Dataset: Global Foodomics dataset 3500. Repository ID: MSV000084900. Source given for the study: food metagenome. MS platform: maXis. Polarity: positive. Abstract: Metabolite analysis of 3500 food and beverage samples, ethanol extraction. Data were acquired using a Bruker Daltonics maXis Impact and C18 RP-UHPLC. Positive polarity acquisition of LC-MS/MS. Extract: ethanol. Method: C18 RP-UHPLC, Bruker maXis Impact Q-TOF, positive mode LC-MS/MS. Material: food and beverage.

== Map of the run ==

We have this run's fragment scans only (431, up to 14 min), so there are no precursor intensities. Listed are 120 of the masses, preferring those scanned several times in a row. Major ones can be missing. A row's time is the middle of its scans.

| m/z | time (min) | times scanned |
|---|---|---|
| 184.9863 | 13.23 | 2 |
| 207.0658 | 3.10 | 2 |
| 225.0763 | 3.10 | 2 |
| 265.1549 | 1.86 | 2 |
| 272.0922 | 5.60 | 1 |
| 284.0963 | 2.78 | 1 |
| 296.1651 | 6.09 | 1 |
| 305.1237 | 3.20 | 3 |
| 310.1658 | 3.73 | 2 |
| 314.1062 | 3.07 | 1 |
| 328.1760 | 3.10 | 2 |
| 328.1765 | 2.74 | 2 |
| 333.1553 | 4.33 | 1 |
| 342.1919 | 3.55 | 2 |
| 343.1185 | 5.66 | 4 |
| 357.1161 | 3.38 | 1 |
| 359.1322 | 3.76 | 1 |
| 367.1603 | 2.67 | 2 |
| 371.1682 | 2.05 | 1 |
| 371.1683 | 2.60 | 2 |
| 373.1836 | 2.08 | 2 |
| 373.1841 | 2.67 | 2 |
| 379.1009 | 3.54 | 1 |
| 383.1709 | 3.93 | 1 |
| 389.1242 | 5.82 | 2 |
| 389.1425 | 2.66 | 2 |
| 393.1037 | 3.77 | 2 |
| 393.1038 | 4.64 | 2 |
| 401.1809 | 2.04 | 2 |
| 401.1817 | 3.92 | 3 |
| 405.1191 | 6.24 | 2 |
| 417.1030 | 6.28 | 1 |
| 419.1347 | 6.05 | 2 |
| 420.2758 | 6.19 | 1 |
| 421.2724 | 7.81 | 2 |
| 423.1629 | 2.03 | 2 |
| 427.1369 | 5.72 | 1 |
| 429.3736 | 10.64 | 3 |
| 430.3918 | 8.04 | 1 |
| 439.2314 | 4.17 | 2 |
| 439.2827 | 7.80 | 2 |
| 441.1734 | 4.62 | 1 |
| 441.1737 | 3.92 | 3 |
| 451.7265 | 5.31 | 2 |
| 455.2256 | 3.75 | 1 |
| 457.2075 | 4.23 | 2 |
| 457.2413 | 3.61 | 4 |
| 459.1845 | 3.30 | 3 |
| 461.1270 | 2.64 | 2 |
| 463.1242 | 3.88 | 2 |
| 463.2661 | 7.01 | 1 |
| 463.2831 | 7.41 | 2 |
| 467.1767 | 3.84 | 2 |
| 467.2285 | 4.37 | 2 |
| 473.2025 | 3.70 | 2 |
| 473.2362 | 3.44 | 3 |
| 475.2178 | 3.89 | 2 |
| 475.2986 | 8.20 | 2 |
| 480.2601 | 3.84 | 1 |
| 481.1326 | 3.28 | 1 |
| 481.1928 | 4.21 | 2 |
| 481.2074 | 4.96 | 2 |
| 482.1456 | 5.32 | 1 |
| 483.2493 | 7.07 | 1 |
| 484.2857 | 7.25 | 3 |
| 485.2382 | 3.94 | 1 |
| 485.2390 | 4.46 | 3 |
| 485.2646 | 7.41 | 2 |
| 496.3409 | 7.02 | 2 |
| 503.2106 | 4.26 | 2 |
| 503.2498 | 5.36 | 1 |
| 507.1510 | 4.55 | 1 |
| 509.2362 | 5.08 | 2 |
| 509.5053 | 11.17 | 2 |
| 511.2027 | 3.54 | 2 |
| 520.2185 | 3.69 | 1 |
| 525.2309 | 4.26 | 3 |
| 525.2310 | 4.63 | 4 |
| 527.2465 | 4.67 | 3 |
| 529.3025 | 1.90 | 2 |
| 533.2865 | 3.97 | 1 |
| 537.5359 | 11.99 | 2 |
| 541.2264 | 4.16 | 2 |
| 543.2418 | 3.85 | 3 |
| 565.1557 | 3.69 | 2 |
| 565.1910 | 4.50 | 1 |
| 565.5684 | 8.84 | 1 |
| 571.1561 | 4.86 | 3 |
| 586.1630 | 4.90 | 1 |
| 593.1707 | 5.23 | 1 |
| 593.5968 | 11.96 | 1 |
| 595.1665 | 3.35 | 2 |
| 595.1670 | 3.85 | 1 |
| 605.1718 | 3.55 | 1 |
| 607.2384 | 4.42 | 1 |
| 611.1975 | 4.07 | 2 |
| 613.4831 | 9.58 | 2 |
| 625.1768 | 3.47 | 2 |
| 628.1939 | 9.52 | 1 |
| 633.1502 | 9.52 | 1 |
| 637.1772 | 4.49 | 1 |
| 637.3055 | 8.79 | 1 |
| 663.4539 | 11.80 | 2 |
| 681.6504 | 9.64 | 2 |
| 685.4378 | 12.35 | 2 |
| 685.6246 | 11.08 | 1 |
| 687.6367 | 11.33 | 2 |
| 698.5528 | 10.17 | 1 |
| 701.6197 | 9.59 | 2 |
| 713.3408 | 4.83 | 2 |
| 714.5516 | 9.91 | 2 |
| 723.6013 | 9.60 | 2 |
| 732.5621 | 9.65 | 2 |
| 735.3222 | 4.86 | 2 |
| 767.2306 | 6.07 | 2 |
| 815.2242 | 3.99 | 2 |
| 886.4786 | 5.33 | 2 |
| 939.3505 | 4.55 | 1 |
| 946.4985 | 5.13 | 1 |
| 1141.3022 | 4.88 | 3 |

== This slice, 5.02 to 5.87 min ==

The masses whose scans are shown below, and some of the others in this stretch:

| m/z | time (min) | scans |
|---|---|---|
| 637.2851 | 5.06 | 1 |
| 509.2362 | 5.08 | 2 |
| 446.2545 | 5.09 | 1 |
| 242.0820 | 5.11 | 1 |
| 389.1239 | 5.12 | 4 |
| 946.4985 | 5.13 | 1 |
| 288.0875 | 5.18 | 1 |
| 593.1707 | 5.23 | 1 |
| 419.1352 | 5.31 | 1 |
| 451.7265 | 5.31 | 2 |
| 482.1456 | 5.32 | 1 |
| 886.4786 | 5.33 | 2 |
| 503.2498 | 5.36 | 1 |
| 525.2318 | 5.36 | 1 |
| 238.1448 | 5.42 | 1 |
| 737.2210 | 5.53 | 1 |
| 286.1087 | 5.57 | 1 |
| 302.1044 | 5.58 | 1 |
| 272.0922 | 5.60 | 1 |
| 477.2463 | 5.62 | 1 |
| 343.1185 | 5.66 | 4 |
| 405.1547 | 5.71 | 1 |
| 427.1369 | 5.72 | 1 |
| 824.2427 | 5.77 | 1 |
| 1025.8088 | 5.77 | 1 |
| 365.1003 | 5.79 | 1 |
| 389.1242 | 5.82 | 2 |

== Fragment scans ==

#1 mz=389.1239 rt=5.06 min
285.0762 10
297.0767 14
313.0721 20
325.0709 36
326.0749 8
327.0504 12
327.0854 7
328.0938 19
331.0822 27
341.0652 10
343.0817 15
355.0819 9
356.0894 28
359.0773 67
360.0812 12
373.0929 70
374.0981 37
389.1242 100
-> Level 2: Artemetin | C20H20O8 | [M+H]+ | COc1ccc(-c2oc3cc(OC)c(OC)c(O)c3c(=O)c2OC)cc1OC.
Peak formulas, by exact mass:
  285.0762 C16H13O5+
  297.0767 C17H13O5+ (loss of C3H8O3)
  313.0721 C17H13O6+ (loss of C3H8O2)
  325.0709 C18H13O6+
  327.0504 C17H11O7+
  331.0822 C17H15O7+ (loss of C3H6O)
  343.0817 C18H15O7+ (loss of C2H6O)
  355.0819 C19H15O7+
  356.0894 C19H16O7+•
  359.0773 C18H15O8+ (loss of C2H6)
  373.0929 C19H17O8+ (loss of CH4)
  389.1242 C20H21O8+ precursor

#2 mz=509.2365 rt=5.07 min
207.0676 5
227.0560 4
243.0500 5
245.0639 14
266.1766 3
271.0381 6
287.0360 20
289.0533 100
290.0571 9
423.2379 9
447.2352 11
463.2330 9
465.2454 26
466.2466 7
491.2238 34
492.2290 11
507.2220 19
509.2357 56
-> Likely formula C24H38O10 ([M+Na]+, ion C24H38NaO10+).
Peak formulas, by exact mass:
  227.0560 C10H11O6+
  243.0500 C10H11O7+
  245.0639 C8H14NaO7+
  289.0533 C9H14NaO9+
  423.2379 C21H36NaO7+ (loss of C3H2O3)
  447.2352 C23H36NaO7+ (loss of CH2O3)
  463.2330 C23H36NaO8+ (loss of CH2O2)
  509.2357 C24H38NaO10+ precursor

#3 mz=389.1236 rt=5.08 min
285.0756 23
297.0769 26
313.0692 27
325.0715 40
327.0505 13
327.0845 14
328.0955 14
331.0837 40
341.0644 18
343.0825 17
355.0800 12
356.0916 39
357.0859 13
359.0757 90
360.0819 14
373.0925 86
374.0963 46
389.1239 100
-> [M+H]+, C20H20O8, COc1ccc(-c2oc3cc(OC)c(OC)c(O)c3c(=O)c2OC)cc1OC, Artemetin [level 2].
Peak formulas, by exact mass:
  285.0756 C16H13O5+
  297.0769 C17H13O5+ (loss of C3H8O3)
  325.0715 C18H13O6+
  327.0505 C17H11O7+
  328.0955 C18H16O6+•
  331.0837 C17H15O7+ (loss of C3H6O)
  343.0825 C18H15O7+ (loss of C2H6O)
  356.0916 C19H16O7+•
  373.0925 C19H17O8+ (loss of CH4)
  389.1239 C20H21O8+ precursor

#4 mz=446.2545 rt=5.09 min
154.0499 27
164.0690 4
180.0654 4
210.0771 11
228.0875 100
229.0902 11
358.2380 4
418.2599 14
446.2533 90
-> The ion is best explained as C25H36NO6+.
Peak formulas, by exact mass:
  154.0499 C7H8NO3+
  180.0654 C9H10NO3+
  210.0771 C10H12NO4+
  228.0875 C10H14NO5+
  358.2380 C22H32NO3+ (loss of C3H4O3)
  418.2599 C24H36NO5+ (loss of CO)
  446.2533 C25H36NO6+ precursor

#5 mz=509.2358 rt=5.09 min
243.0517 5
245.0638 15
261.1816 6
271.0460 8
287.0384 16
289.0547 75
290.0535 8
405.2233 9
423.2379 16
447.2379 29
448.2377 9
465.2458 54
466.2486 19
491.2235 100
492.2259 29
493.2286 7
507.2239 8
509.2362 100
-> Likely formula C24H38O10 ([M+Na]+, ion C24H38NaO10+).
Peak formulas, by exact mass:
  243.0517 C10H11O7+
  245.0638 C8H14NaO7+
  271.0460 C11H11O8+
  287.0384 C9H12NaO9+
  289.0547 C9H14NaO9+
  423.2379 C21H36NaO7+ (loss of C3H2O3)
  447.2379 C23H36NaO7+ (loss of CH2O3)
  465.2458 C23H38NaO8+ (loss of CO2)
  509.2362 C24H38NaO10+ precursor

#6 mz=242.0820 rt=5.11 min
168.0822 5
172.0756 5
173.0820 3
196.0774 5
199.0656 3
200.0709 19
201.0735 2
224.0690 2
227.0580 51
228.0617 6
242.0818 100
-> Neutral losses: C2H2O to 200.0709. Candidate ion formulas, none certain: C14H12NO3+ 0.92. If right, neutral C14H11NO3, [M+H]+. Assuming C14H12NO3+: fragment formulas: 200.0709 C12H10NO2+, 196.0774 C13H10NO+, 172.0756 C11H10NO+, 168.0822 C12H10N+.

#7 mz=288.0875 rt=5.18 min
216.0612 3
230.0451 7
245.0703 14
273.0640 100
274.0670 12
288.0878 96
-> Likely formula C15H13NO5 ([M+H]+, ion C15H14NO5+).
Peak formulas, by exact mass:
  230.0451 C12H8NO4+ (loss of C3H6O)
  273.0640 C14H11NO5+•
  288.0878 C15H14NO5+ precursor

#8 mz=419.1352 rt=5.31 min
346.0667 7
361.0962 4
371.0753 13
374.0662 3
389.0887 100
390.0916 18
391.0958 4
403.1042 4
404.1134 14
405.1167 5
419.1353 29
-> Tentatively 7-Hydroxy-3,3',4',5,6,8-hexamethoxyflavone, COc1ccc(-c2oc3c(OC)c(O)c(OC)c(OC)c3c(=O)c2OC)cc1OC or a related isomer (C21H22O9, [M+H]+). Class: Flavonoids.
Peak formulas, by exact mass:
  389.0887 C19H17O9+ (loss of C2H6)
  403.1042 C20H19O9+ (loss of CH4)
  419.1353 C21H23O9+ precursor

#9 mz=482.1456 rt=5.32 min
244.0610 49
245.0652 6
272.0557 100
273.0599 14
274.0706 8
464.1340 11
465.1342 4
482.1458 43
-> Likely formula C25H23NO9 ([M+H]+, ion C25H24NO9+).
Peak formulas, by exact mass:
  244.0610 C13H10NO4+
  272.0557 C14H10NO5+
  464.1340 C25H22NO8+ (loss of H2O)
  482.1458 C25H24NO9+ precursor

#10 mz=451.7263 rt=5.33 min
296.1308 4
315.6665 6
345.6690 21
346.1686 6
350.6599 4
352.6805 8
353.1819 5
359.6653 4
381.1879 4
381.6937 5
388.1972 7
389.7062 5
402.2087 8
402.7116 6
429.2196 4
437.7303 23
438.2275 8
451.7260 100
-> Unknown.

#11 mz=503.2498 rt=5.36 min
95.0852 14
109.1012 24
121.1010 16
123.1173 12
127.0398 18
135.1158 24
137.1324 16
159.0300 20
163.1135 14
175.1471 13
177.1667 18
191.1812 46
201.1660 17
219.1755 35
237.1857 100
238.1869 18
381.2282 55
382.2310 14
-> Ion formula C24H39O11+; adduct and structure open.
Peak formulas, by exact mass:
  95.0852 C7H11+
  109.1012 C8H13+
  121.1010 C9H13+
  123.1173 C9H15+
  127.0398 C6H7O3+
  137.1324 C10H17+
  159.0300 C6H7O5+
  219.1755 C15H23O+
  237.1857 C15H25O2+
  381.2282 C21H33O6+

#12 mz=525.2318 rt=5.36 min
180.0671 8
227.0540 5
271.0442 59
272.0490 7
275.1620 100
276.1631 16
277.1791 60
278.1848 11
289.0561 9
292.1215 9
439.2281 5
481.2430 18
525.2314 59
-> Likely formula C24H38O11 ([M+Na]+, ion C24H38NaO11+).
Peak formulas, by exact mass:
  227.0540 C8H12NaO6+
  271.0442 C9H12NaO8+
  275.1620 C15H24NaO3+
  277.1791 C15H26NaO3+
  289.0561 C11H13O9+
  481.2430 C23H38NaO9+ (loss of CO2)
  525.2314 C24H38NaO11+ precursor

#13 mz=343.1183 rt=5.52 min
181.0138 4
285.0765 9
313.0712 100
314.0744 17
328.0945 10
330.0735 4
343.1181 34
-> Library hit: 6-Demethoxytangeretin; C19H18O6; [M+H]+; COc1ccc(-c2cc(=O)c3c(OC)cc(OC)c(OC)c3o2)cc1.
Peak formulas, by exact mass:
  181.0138 C8H5O5+
  285.0765 C16H13O5+ (loss of C3H6O)
  313.0712 C17H13O6+ (loss of C2H6)
  343.1181 C19H19O6+ precursor

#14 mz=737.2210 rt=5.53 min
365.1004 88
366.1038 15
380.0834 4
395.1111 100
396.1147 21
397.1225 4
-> Candidate ion formulas, none certain: C36H37N2O15+ 0.25.

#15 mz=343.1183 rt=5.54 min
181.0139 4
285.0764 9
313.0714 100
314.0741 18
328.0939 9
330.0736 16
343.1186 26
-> [M+H]+ of C19H18O6. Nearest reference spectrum 6-Demethoxytangeretin, COc1ccc(-c2cc(=O)c3c(OC)cc(OC)c(OC)c3o2)cc1; the fit is partial, so an isomer is as likely.
Peak formulas, by exact mass:
  181.0139 C8H5O5+
  285.0764 C16H13O5+ (loss of C3H6O)
  313.0714 C17H13O6+ (loss of C2H6)
  343.1186 C19H19O6+ precursor

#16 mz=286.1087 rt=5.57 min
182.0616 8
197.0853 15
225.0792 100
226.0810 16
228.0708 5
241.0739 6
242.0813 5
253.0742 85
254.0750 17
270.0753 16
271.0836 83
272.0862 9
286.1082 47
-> [M+H]+, C16H15NO4, n1(C)c2ccccc2c(=O)c2c(OC)c(O)c(OC)cc21, 2-hydroxy-1,3-dimethoxy-10-methylacridin-9-one [level 2].
Peak formulas, by exact mass:
  182.0616 C12H8NO+
  225.0792 C14H11NO2+•
  242.0813 C14H12NO3+ (loss of C2H4O)
  253.0742 C15H11NO3+•
  286.1082 C16H16NO4+ precursor

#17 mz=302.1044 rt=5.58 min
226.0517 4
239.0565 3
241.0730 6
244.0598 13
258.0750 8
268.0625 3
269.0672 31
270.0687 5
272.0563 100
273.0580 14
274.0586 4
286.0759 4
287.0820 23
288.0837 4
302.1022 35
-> Tentative composition C16H16NO5+. This scan alone may not settle the call.
Possible structures for C16H15NO5 [M+H]+ (probability):
  22% Citrusinine I, COc1cc(O)c2c(=O)c3cccc(O)c3n(C)c2c1OC
  4% Citpressine I, COc1cc(O)c2c(=O)c3ccc(O)c(OC)c3n(C)c2c1
  74% none of these
Peak formulas, by exact mass:
  272.0563 C14H10NO5+ (loss of C2H6)
  302.1022 C16H16NO5+ precursor

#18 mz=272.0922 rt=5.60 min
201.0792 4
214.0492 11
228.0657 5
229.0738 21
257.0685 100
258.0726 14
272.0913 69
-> Likely formula C15H13NO4 ([M+H]+, ion C15H14NO4+).
Possible structures for C15H13NO4 [M+H]+ (probability):
  10% 6,8-dimethoxy-3-methyl-9H-carbazole-1,4-dione, COc1cc(OC)c2[nH]c3c(c2c1)C(=O)C(C)=CC3=O
  7% 5,7-dimethoxy-3-methyl-9H-carbazole-1,4-dione, COc1cc(OC)c2c3c([nH]c2c1)C(=O)C=C(C)C3=O
  4% 3,6-dimethoxy-2-methyl-9H-carbazole-1,4-dione, COC1=C(C)C(=O)c2[nH]c3ccc(OC)cc3c2C1=O
  3% 8-hydroxy-3,7-dimethoxy-4-methylindeno[1,2-b]pyridin-5-one, COc1cc2c(cc1O)-c1ncc(OC)c(C)c1C2=O
  76% none of these
Peak formulas, by exact mass:
  228.0657 C13H10NO3+ (loss of C2H4O)
  229.0738 C13H11NO3+•
  257.0685 C14H11NO4+•
  272.0913 C15H14NO4+ precursor

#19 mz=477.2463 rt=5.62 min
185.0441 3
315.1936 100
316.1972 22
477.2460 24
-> Likely formula C24H38O8 ([M+Na]+, ion C24H38NaO8+).
Peak formulas, by exact mass:
  315.1936 C18H28NaO3+
  477.2460 C24H38NaO8+ precursor

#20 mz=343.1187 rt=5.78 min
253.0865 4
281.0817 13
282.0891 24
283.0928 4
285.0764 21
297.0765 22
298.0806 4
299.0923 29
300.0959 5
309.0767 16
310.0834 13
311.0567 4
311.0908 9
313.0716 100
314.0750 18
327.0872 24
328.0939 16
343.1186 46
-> Scutellarein tetramethyl ether, C19H18O6, [M+H]+, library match (level 2). SMILES COc1ccc(-c2cc(=O)c3c(OC)c(OC)c(OC)cc3o2)cc1.
Peak formulas, by exact mass:
  253.0865 C16H13O3+ (loss of C3H6O3)
  281.0817 C17H13O4+ (loss of C2H6O2)
  282.0891 C17H14O4+•
  285.0764 C16H13O5+ (loss of C3H6O)
  297.0765 C17H13O5+ (loss of C2H6O)
  299.0923 C17H15O5+ (loss of C2H4O)
  309.0767 C18H13O5+
  310.0834 C18H14O5+•
  313.0716 C17H13O6+ (loss of C2H6)
  327.0872 C18H15O6+ (loss of CH4)
  328.0939 C18H16O6+•
  343.1186 C19H19O6+ precursor

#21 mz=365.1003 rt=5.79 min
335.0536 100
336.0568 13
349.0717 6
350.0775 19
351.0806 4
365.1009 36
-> Tentatively 6-Demethoxytangeretin, COc1ccc(-c2cc(=O)c3c(OC)cc(OC)c(OC)c3o2)cc1 or a related isomer (C19H18O6, [M+Na]+). Class: Flavonoids.
Peak formulas, by exact mass:
  335.0536 C17H12NaO6+ (loss of C2H6)
  350.0775 C18H15NaO6+•
  365.1009 C19H18NaO6+ precursor

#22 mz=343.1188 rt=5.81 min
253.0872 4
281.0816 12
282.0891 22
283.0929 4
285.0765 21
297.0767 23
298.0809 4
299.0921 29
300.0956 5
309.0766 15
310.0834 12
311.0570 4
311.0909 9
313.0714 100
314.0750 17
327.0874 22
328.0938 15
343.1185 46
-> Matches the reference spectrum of Scutellarein tetramethyl ether. Formula C19H18O6, ion [M+H]+, structure COc1c(OC)c(OC)cc2oc(-c3ccc(OC)cc3)cc(=O)c12.
Peak formulas, by exact mass:
  253.0872 C16H13O3+ (loss of C3H6O3)
  281.0816 C17H13O4+ (loss of C2H6O2)
  282.0891 C17H14O4+•
  285.0765 C16H13O5+ (loss of C3H6O)
  297.0767 C17H13O5+ (loss of C2H6O)
  299.0921 C17H15O5+ (loss of C2H4O)
  309.0766 C18H13O5+
  310.0834 C18H14O5+•
  313.0714 C17H13O6+ (loss of C2H6)
  327.0874 C18H15O6+ (loss of CH4)
  343.1185 C19H19O6+ precursor

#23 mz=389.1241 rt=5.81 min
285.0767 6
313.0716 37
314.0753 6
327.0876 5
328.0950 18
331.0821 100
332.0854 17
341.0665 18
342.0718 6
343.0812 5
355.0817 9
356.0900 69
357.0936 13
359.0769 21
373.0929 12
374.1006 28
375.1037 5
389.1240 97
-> Level 3: C20H20O8 | [M+H]+ | Artemetin or isomer | COc1ccc(-c2oc3cc(OC)c(OC)c(O)c3c(=O)c2OC)cc1OC.
Peak formulas, by exact mass:
  285.0767 C16H13O5+
  313.0716 C17H13O6+ (loss of C3H8O2)
  327.0876 C18H15O6+ (loss of C2H6O2)
  328.0950 C18H16O6+•
  331.0821 C17H15O7+ (loss of C3H6O)
  341.0665 C18H13O7+
  343.0812 C18H15O7+ (loss of C2H6O)
  355.0817 C19H15O7+
  356.0900 C19H16O7+•
  359.0769 C18H15O8+ (loss of C2H6)
  373.0929 C19H17O8+ (loss of CH4)
  374.1006 C19H18O8+•
  389.1240 C20H21O8+ precursor

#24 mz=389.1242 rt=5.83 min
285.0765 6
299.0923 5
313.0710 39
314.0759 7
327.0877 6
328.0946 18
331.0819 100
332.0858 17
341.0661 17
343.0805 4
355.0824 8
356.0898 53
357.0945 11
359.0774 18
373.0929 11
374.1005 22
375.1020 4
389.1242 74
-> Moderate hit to Artemetin, COc1ccc(-c2oc3cc(OC)c(OC)c(O)c3c(=O)c2OC)cc1OC; C20H20O8 as [M+H]+. The formula is firmer than the structure.
Peak formulas, by exact mass:
  285.0765 C16H13O5+
  299.0923 C17H15O5+ (loss of C3H6O3)
  313.0710 C17H13O6+ (loss of C3H8O2)
  327.0877 C18H15O6+ (loss of C2H6O2)
  328.0946 C18H16O6+•
  331.0819 C17H15O7+ (loss of C3H6O)
  341.0661 C18H13O7+
  355.0824 C19H15O7+
  356.0898 C19H16O7+•
  359.0774 C18H15O8+ (loss of C2H6)
  373.0929 C19H17O8+ (loss of CH4)
  374.1005 C19H18O8+•
  389.1242 C20H21O8+ precursor

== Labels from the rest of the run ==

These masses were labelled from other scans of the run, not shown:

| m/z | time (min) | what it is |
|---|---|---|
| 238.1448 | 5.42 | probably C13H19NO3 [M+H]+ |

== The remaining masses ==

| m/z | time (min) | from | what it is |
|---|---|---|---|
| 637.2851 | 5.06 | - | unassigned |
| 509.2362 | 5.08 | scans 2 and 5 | probably C24H38O10 [M+Na]+ |
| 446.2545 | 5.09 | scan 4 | C25H36NO6+ |
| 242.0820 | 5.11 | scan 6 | unassigned |
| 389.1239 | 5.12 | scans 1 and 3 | putatively Artemetin, C20H20O8 [M+H]+ |
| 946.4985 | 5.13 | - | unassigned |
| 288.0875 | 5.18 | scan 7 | probably C15H13NO5 [M+H]+ |
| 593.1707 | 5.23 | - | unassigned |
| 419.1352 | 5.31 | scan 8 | tentatively 7-Hydroxy-3,3',4',5,6,8-hexamethoxyflavone or an isomer, C21H22O9 [M+H]+ |
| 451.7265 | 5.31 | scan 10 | unassigned |
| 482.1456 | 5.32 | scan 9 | probably C25H23NO9 [M+H]+ |
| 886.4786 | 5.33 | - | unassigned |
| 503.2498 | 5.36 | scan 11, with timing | probably [M+H]+ of the molecule that gives 525.2318 (C24H38O11) |
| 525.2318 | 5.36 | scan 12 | probably C24H38O11 [M+Na]+ |
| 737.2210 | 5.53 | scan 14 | unassigned |
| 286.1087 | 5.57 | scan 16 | putatively 2-hydroxy-1,3-dimethoxy-10-methylacridin-9-one, C16H15NO4 [M+H]+ |
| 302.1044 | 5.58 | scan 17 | tentatively C16H16NO5+ |
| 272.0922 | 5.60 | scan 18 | probably C15H13NO4 [M+H]+ |
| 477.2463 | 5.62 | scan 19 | probably C24H38O8 [M+Na]+ |
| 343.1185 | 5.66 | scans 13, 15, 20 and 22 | putatively 6-Demethoxytangeretin, C19H18O6 [M+H]+ |
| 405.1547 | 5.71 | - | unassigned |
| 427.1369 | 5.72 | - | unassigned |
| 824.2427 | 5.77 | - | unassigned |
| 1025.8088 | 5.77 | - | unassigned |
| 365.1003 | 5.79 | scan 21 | tentatively 6-Demethoxytangeretin or an isomer, C19H18O6 [M+Na]+ |
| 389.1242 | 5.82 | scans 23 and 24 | tentatively Artemetin or an isomer, C20H20O8 [M+H]+ |

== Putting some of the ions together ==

- At 5.36 min, 2 masses probably come from one molecule, C24H38O11: 525.2318 [M+Na]+ and 503.2498 [M+H]+.